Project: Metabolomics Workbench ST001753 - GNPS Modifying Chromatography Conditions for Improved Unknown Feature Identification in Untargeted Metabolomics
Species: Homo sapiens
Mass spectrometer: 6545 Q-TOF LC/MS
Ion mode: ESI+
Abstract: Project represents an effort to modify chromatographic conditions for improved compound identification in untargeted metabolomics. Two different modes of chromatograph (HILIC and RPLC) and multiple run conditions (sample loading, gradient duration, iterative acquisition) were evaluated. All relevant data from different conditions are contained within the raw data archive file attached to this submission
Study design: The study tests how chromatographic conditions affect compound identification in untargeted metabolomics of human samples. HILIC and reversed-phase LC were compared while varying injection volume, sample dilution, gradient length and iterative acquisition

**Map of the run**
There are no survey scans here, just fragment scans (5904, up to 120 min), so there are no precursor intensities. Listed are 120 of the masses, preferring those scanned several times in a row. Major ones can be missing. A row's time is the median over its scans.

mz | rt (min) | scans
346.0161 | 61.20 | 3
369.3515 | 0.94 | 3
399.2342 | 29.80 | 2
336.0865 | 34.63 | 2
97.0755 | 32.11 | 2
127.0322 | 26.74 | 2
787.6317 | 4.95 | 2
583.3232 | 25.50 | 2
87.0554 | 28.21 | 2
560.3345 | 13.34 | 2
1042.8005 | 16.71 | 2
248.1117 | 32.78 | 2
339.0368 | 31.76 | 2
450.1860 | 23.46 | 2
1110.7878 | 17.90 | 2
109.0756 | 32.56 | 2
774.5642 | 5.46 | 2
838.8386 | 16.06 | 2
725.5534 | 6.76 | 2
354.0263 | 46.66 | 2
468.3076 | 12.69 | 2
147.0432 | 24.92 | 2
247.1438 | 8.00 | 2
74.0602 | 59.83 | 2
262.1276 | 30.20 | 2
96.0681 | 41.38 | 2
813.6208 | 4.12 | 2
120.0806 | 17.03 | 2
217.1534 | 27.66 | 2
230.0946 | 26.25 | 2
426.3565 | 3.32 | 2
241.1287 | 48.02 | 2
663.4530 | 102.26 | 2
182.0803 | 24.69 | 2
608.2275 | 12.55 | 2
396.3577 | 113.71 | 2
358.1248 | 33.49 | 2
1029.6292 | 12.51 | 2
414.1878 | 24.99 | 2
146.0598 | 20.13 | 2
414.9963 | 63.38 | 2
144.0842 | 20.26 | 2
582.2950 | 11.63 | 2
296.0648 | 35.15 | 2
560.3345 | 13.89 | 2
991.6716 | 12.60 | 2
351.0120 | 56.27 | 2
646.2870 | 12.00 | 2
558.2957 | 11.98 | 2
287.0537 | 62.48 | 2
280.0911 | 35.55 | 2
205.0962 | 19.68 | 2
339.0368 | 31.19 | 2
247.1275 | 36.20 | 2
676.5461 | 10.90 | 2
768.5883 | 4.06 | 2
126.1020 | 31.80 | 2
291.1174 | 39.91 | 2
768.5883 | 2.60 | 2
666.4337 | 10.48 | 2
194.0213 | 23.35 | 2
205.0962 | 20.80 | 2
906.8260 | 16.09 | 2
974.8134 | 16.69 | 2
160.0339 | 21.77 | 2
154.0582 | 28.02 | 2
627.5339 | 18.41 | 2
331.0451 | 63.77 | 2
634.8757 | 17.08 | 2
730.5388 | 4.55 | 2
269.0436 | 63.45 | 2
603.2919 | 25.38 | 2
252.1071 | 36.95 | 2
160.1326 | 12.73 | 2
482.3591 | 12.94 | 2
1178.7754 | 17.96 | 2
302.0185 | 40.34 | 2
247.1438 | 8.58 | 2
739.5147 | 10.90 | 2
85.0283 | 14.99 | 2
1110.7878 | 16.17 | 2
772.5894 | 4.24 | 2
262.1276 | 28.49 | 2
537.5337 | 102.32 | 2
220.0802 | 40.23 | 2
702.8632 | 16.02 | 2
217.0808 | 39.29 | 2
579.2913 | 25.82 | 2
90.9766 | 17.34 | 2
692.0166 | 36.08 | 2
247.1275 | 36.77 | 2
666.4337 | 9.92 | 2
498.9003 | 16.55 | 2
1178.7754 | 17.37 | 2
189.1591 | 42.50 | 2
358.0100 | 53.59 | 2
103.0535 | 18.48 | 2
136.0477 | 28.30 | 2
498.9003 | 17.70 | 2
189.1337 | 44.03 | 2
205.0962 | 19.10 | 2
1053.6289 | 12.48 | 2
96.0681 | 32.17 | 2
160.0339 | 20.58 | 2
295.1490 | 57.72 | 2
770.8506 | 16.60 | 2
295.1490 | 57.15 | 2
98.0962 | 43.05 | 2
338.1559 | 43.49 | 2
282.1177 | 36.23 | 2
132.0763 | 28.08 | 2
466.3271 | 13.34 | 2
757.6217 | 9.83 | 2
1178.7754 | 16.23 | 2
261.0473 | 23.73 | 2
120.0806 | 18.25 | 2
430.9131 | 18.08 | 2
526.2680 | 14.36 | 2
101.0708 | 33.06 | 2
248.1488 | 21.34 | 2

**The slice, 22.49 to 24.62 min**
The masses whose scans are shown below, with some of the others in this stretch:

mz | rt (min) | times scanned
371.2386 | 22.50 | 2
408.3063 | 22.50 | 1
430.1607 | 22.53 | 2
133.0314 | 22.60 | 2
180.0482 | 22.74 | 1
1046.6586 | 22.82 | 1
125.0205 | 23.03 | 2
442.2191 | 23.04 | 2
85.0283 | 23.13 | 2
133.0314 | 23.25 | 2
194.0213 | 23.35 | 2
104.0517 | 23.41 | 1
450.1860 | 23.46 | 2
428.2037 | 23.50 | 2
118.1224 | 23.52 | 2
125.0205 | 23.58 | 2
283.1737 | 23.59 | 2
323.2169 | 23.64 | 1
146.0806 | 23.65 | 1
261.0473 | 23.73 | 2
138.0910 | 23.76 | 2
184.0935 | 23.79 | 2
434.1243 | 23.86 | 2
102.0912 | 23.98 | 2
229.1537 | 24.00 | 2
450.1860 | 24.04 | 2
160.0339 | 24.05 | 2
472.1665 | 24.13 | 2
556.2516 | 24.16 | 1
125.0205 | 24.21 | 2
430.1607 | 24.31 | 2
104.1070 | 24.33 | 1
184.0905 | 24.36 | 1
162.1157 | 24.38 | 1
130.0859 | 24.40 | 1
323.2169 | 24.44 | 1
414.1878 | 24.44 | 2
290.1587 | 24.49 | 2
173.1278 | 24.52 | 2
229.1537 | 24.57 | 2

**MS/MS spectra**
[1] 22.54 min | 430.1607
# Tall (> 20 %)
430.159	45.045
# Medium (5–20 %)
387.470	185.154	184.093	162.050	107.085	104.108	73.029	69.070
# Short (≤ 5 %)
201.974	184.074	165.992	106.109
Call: Fragments with one fitting formula: 107.085 C8H11+, 104.108 C5H14NO+, 73.029 C3H5O2+, 69.070 C5H9+.

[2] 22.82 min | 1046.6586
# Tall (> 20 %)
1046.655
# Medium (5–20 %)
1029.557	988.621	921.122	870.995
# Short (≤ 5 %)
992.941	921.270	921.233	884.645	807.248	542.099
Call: Ion formula C52H97NNaO18+; adduct and structure open. This ion alone may not settle the call.

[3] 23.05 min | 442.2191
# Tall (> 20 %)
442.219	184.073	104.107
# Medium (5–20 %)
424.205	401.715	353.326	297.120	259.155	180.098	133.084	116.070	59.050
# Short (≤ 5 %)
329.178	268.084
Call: Likely formula C18H36NO9P ([M+H]+, ion C18H37NO9P+). Likely class: Glycerophospholipids.
Peak formulas, by exact mass: 59.050 C3H7O+; 104.107 C5H14NO+; 116.070 C5H10NO2+; 184.073 C5H15NO4P+; 259.155 C13H23O5+; 442.219 C18H37NO9P+ (precursor)

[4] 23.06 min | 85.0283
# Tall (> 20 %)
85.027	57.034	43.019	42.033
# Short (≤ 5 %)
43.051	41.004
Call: Ion formula C4H5O2+; adduct and structure open. A better scan would help confirm this.

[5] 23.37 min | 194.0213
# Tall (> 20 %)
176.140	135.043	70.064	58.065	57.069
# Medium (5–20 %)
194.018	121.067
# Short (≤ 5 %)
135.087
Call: Fragments with one fitting formula: 58.065 C3H8N+, 57.069 C4H9+.

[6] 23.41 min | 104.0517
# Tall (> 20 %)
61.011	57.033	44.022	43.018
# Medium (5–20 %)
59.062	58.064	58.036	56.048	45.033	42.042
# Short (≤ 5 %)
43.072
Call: Likely formula C4H9NS ([M+H]+, ion C4H10NS+). A better scan would help confirm this.
Candidates for C4H9NS [M+H]+, with the chance of each: CSCCC=N (in silico) 13%; 1-(methylsulfanylmethyl)aziridine, CSCN1CC1 8%; N-(methylsulfanylmethyl)ethenamine, C=CNCSC 4%; something else 75%
Peak formulas, by exact mass: 56.048 C3H6N+; 58.064 C3H8N+; 61.011 C2H5S+

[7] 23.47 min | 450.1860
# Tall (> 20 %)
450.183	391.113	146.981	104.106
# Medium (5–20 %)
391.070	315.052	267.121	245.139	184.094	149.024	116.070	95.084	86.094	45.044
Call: A weak lead: LPC 9:1;O2, C17H34NO9P, [M+Na]+.
Peak formulas, by exact mass: 104.106 C5H14NO+; 116.070 C5H10NO2+; 146.981 C2H5NaO4P+; 149.024 C8H5O3+; 184.094 C7H15NNaO3+; 245.139 C12H21O5+; 391.113 C14H25NaO9P+; 450.183 C17H34NNaO9P+ (precursor)

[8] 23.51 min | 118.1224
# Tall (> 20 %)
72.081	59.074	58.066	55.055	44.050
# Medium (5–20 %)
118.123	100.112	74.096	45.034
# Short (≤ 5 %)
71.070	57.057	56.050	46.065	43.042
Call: [M+H]+ of C6H15NO, probably N,N-Diethylethanolamine, CCN(CC)CCO. Likely class: Organonitrogen compounds.
Candidates for C6H15NO [M+H]+, with the chance of each: N,N-Diethylethanolamine, CCN(CC)CCO 79%; something else 21%
Peak formulas, by exact mass: 44.050 C2H6N+; 45.034 C2H5O+; 55.055 C4H7+; 58.066 C3H8N+; 72.081 C4H10N+; 74.096 C4H12N+; 100.112 C6H14N+; 118.123 C6H16NO+ (precursor)

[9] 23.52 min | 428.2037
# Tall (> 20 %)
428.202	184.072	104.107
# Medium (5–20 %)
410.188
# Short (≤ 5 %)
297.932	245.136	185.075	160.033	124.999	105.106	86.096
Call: Likely the lipid LPC 9:1;O2 (C17H34NO9P, [M+H]+).
Peak formulas, by exact mass: 86.096 C5H12N+; 104.107 C5H14NO+; 184.072 C5H15NO4P+; 428.202 C17H35NO9P+ (precursor)

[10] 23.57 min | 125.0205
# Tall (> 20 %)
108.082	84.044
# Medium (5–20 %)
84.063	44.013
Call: Best ion formula, uncertain: C4H6NaO3+. A better scan would help confirm this. Some main peaks are unassigned, so the spectrum may be mixed.

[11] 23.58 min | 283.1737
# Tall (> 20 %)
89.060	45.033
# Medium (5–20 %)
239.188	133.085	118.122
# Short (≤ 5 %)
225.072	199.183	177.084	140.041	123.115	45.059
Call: [M+H]+ of C12H26O7; best candidate, uncertain: Hexaethylene glycol, OCCOCCOCCOCCOCCOCCO. Likely class: Organooxygen compounds.
Candidates for C12H26O7 [M+H]+, with the chance of each: Hexaethylene glycol, OCCOCCOCCOCCOCCOCCO 68%; something else 32%
Peak formulas, by exact mass: 45.033 C2H5O+; 89.060 C4H9O2+; 133.085 C6H13O3+

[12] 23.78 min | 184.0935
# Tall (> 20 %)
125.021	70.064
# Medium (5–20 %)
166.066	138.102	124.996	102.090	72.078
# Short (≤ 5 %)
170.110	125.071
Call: Tentatively Carnitine, C[N+](C)(C)CC(O)CC(=O)O or a related isomer (C7H15NO3, [M+Na]+).
Candidates for C7H16NO3 [M+Na]+, with the chance of each: Carnitine, C[N+](C)(C)CC(O)CC(=O)O 44%; something else 56%
Peak formulas, by exact mass: 70.064 C4H8N+; 125.021 C4H6NaO3+

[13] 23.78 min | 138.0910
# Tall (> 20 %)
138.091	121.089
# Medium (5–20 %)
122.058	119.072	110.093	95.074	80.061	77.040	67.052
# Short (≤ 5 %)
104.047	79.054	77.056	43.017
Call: Likely formula C8H11NO ([M+H]+, ion C8H12NO+).
Candidates, with the chance of each: 2,4,6-Trimethylpyridine 1-oxide, Cc1cc(C)[n+]([O-])c(C)c1 as [M+H]+ 25%; 1-hydroxy-2,4,5-trimethylpyridin-1-ium, Cc1cc(C)[n+](O)cc1C as [M]+ 13%; 1-hydroxy-2,3,6-trimethylpyridin-1-ium, Cc1ccc(C)[n+](O)c1C as [M]+ 9%; 1-hydroxy-2,3,4-trimethylpyridin-1-ium, Cc1cc[n+](O)c(C)c1C as [M]+ 7%; 2,3,5-trimethyl-1-oxidopyridin-1-ium, Cc1cc(C)c(C)[n+]([O-])c1 as [M+H]+ 4%; something else 42%
Peak formulas, by exact mass: 43.017 C2H3O+; 79.054 C6H7+; 138.091 C8H12NO+ (precursor)

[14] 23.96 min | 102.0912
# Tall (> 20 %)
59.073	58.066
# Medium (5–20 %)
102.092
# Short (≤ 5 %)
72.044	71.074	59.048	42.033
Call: [M]+ of C5H12NO; probably Glycine betaine aldehyde, C[N+](C)(C)CC=O or a near isomer.
Candidates for C5H12NO [M]+, with the chance of each: Glycine betaine aldehyde, C[N+](C)(C)CC=O 47%; something else 53%
Peak formulas, by exact mass: 58.066 C3H8N+; 102.092 C5H12NO+ (precursor)

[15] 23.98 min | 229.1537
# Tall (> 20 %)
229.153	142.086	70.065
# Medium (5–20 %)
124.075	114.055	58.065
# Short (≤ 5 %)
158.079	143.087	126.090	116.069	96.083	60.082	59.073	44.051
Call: [M]+ of C11H21N2O3; best candidate, uncertain: Tmap, CC(C(=O)N1CCCC1C(=O)[O-])[N+](C)(C)C. Likely class: Carboxylic acids and derivatives.
Candidates for C11H20N2O3 [M]+, with the chance of each: Tmap, CC(C(=O)N1CCCC1C(=O)[O-])[N+](C)(C)C 70%; something else 30%
Peak formulas, by exact mass: 58.065 C3H8N+; 60.082 C3H10N+; 70.065 C4H8N+; 114.055 C5H8NO2+; 124.075 C7H10NO+; 142.086 C7H12NO2+; 229.153 C11H21N2O3+ (precursor)

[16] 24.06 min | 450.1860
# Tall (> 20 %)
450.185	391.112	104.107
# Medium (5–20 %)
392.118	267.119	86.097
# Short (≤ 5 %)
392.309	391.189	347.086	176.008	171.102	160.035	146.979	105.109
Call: [M+Na]+ of LPC 9:1;O2, C17H34NO9P.
Peak formulas, by exact mass: 86.097 C5H12N+; 104.107 C5H14NO+; 176.008 C3H8NNaO4P+; 267.119 C12H20NaO5+; 391.112 C14H25NaO9P+; 450.185 C17H34NNaO9P+ (precursor)

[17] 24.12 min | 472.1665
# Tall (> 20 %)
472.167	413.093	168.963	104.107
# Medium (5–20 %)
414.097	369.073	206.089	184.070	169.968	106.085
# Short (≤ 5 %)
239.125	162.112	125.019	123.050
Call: Neutral losses: C3H9N to 413.093. Fragments with one fitting formula: 104.107 C5H14NO+. Often a marker: 104.107 (choline); isomers are possible.

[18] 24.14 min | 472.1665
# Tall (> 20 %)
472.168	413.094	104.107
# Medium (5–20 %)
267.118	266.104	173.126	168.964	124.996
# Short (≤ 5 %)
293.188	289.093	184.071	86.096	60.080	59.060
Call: Neutral losses: C3H9N to 413.094. Fragments with one fitting formula: 104.107 C5H14NO+, 60.080 C3H10N+. Often a marker: 104.107 (choline); isomers are possible.

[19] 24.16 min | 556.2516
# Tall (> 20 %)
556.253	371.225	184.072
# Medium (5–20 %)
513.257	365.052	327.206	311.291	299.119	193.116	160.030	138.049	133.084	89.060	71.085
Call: Fragments with one fitting formula: 89.060 C4H9O2+, 71.085 C5H11+. Often a marker: 89.060 (polyethylene glycol unit); isomers are possible.

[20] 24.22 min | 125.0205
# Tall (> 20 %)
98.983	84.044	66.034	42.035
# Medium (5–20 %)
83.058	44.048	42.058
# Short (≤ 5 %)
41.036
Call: Best ion formula, uncertain: C4H6NaO3+. A better scan would help confirm this. Some main peaks are unassigned, so the spectrum may be mixed.

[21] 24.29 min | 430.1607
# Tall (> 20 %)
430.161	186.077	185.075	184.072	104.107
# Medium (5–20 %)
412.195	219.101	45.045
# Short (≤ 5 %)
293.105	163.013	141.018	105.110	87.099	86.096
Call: Formula candidates: C21H24N3O7+, score 0.55. Top candidate: [M+H]+ of C21H23N3O7. Under C21H24N3O7+: fragments: 219.101 C13H15O3+, 186.077 C8H12NO4+, 185.075 C4H13N2O6+, 141.018 C6H5O4+, 104.107 C5H14NO+, 86.096 C5H12N+.

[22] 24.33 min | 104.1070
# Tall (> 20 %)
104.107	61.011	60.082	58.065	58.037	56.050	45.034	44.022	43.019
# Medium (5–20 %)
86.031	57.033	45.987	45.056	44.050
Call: [M]+ of C5H14NO, probably Choline, C[N+](C)(C)CCO.
Candidates for C5H14NO [M]+, with the chance of each: Choline, C[N+](C)(C)CCO 82%; something else 18%
Peak formulas, by exact mass: 43.019 C2H3O+; 44.050 C2H6N+; 45.034 C2H5O+; 56.050 C3H6N+; 57.033 C3H5O+; 58.065 C3H8N+ dimethyliminium; 60.082 C3H10N+ protonated trimethylamine; 104.107 C5H14NO+ (precursor)

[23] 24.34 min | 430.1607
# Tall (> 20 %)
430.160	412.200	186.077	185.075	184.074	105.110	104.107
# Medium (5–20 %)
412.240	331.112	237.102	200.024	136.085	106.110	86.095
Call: Formula candidates: C21H24N3O7+, score 0.15. Fragments with one fitting formula: 104.107 C5H14NO+, 86.095 C5H12N+. Often a marker: 104.107 (choline); isomers are possible.

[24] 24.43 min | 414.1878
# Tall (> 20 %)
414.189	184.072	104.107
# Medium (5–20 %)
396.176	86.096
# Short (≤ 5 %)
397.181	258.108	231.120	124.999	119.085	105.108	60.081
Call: A weak lead: LPC 8:1;O2, C16H32NO9P, [M+H]+.
Peak formulas, by exact mass: 86.096 C5H12N+; 104.107 C5H14NO+; 184.072 C5H15NO4P+; 396.176 C16H31NO8P+; 414.189 C16H33NO9P+ (precursor)

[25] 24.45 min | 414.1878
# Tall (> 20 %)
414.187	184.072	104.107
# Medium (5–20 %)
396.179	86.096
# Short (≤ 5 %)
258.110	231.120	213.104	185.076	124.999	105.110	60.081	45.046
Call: A weak lead: LPC 8:1;O2, C16H32NO9P, [M+H]+.
Peak formulas, by exact mass: 86.096 C5H12N+; 104.107 C5H14NO+; 184.072 C5H15NO4P+; 396.179 C16H31NO8P+; 414.187 C16H33NO9P+ (precursor)

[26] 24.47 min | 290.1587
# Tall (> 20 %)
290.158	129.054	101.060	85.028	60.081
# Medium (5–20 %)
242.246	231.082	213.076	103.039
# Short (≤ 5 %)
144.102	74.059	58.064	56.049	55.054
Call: Likely formula C13H23NO6 ([M+H]+, ion C13H24NO6+). Likely class: Fatty Acyls.
Peak formulas, by exact mass: 60.081 C3H10N+; 74.059 C3H8NO+; 85.028 C4H5O2+; 101.060 C5H9O2+; 103.039 C4H7O3+; 129.054 C6H9O3+; 213.076 C10H13O5+; 290.158 C13H24NO6+ (precursor)

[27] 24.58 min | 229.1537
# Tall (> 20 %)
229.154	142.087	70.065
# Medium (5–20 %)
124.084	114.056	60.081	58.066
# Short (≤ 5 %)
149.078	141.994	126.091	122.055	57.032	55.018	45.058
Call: [M]+ of C11H21N2O3; best candidate, uncertain: Tmap, CC(C(=O)N1CCCC1C(=O)[O-])[N+](C)(C)C. Likely class: Carboxylic acids and derivatives.
Candidates for C11H20N2O3 [M]+, with the chance of each: Tmap, CC(C(=O)N1CCCC1C(=O)[O-])[N+](C)(C)C 68%; something else 32%
Peak formulas, by exact mass: 55.018 C3H3O+; 57.032 C3H5O+; 58.066 C3H8N+; 60.081 C3H10N+; 70.065 C4H8N+; 114.056 C5H8NO2+; 126.091 C7H12NO+; 142.087 C7H12NO2+; 229.154 C11H21N2O3+ (precursor)

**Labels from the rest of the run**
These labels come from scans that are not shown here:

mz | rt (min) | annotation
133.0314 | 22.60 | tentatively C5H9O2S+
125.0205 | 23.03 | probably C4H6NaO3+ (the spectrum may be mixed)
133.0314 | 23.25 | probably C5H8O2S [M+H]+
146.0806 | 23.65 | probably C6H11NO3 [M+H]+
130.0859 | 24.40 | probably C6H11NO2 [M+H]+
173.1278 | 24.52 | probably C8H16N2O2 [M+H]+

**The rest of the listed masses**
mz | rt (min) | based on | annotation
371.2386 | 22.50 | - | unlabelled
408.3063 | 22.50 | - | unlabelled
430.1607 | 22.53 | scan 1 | unlabelled
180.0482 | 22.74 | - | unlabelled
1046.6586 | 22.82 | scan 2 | probably C52H97NNaO18+
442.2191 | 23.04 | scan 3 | probably C18H36NO9P [M+H]+
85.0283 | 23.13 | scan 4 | probably C4H5O2+
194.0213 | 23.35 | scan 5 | unlabelled
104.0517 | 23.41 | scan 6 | probably C4H9NS [M+H]+
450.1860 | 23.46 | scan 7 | tentatively LPC 9:1;O2, C17H34NO9P [M+Na]+
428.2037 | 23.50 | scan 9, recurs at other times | likely LPC 9:1;O2, C17H34NO9P [M+H]+ (perhaps background, or a peak's tail)
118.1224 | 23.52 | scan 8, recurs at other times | likely N,N-Diethylethanolamine, C6H15NO [M+H]+, usually a lab contaminant (perhaps background, or a peak's tail)
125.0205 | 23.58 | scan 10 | tentatively C4H6NaO3+ (the spectrum may be mixed)
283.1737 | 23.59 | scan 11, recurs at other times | tentatively Hexaethylene glycol, C12H26O7 [M+H]+, usually a lab contaminant (perhaps background, or a peak's tail)
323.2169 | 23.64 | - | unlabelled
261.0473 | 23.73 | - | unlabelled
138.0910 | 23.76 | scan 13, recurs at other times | probably C8H11NO [M+H]+ (perhaps background, or a peak's tail)
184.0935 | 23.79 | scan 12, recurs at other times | tentatively Carnitine or an isomer, C7H15NO3 [M+Na]+ (perhaps background, or a peak's tail)
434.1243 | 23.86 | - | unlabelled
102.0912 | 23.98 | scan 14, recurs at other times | likely Glycine betaine aldehyde or an isomer, C5H12NO [M]+ (perhaps background, or a peak's tail)
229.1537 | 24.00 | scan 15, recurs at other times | tentatively Tmap, C11H21N2O3 [M]+ (perhaps background, or a peak's tail)
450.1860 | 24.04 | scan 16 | LPC 9:1;O2, C17H34NO9P [M+Na]+
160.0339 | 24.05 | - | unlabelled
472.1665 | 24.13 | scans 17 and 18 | unlabelled
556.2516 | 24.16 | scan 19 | unlabelled
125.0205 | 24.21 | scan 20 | tentatively C4H6NaO3+ (the spectrum may be mixed)
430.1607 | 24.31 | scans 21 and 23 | unlabelled
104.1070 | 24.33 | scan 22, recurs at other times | likely Choline, C5H14NO [M]+ (perhaps background, or a peak's tail)
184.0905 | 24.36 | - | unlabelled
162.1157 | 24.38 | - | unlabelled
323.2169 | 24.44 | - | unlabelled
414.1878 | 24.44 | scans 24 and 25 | tentatively LPC 8:1;O2, C16H32NO9P [M+H]+
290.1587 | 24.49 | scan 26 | probably C13H23NO6 [M+H]+
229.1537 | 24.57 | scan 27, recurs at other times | tentatively Tmap, C11H21N2O3 [M]+ (perhaps background, or a peak's tail)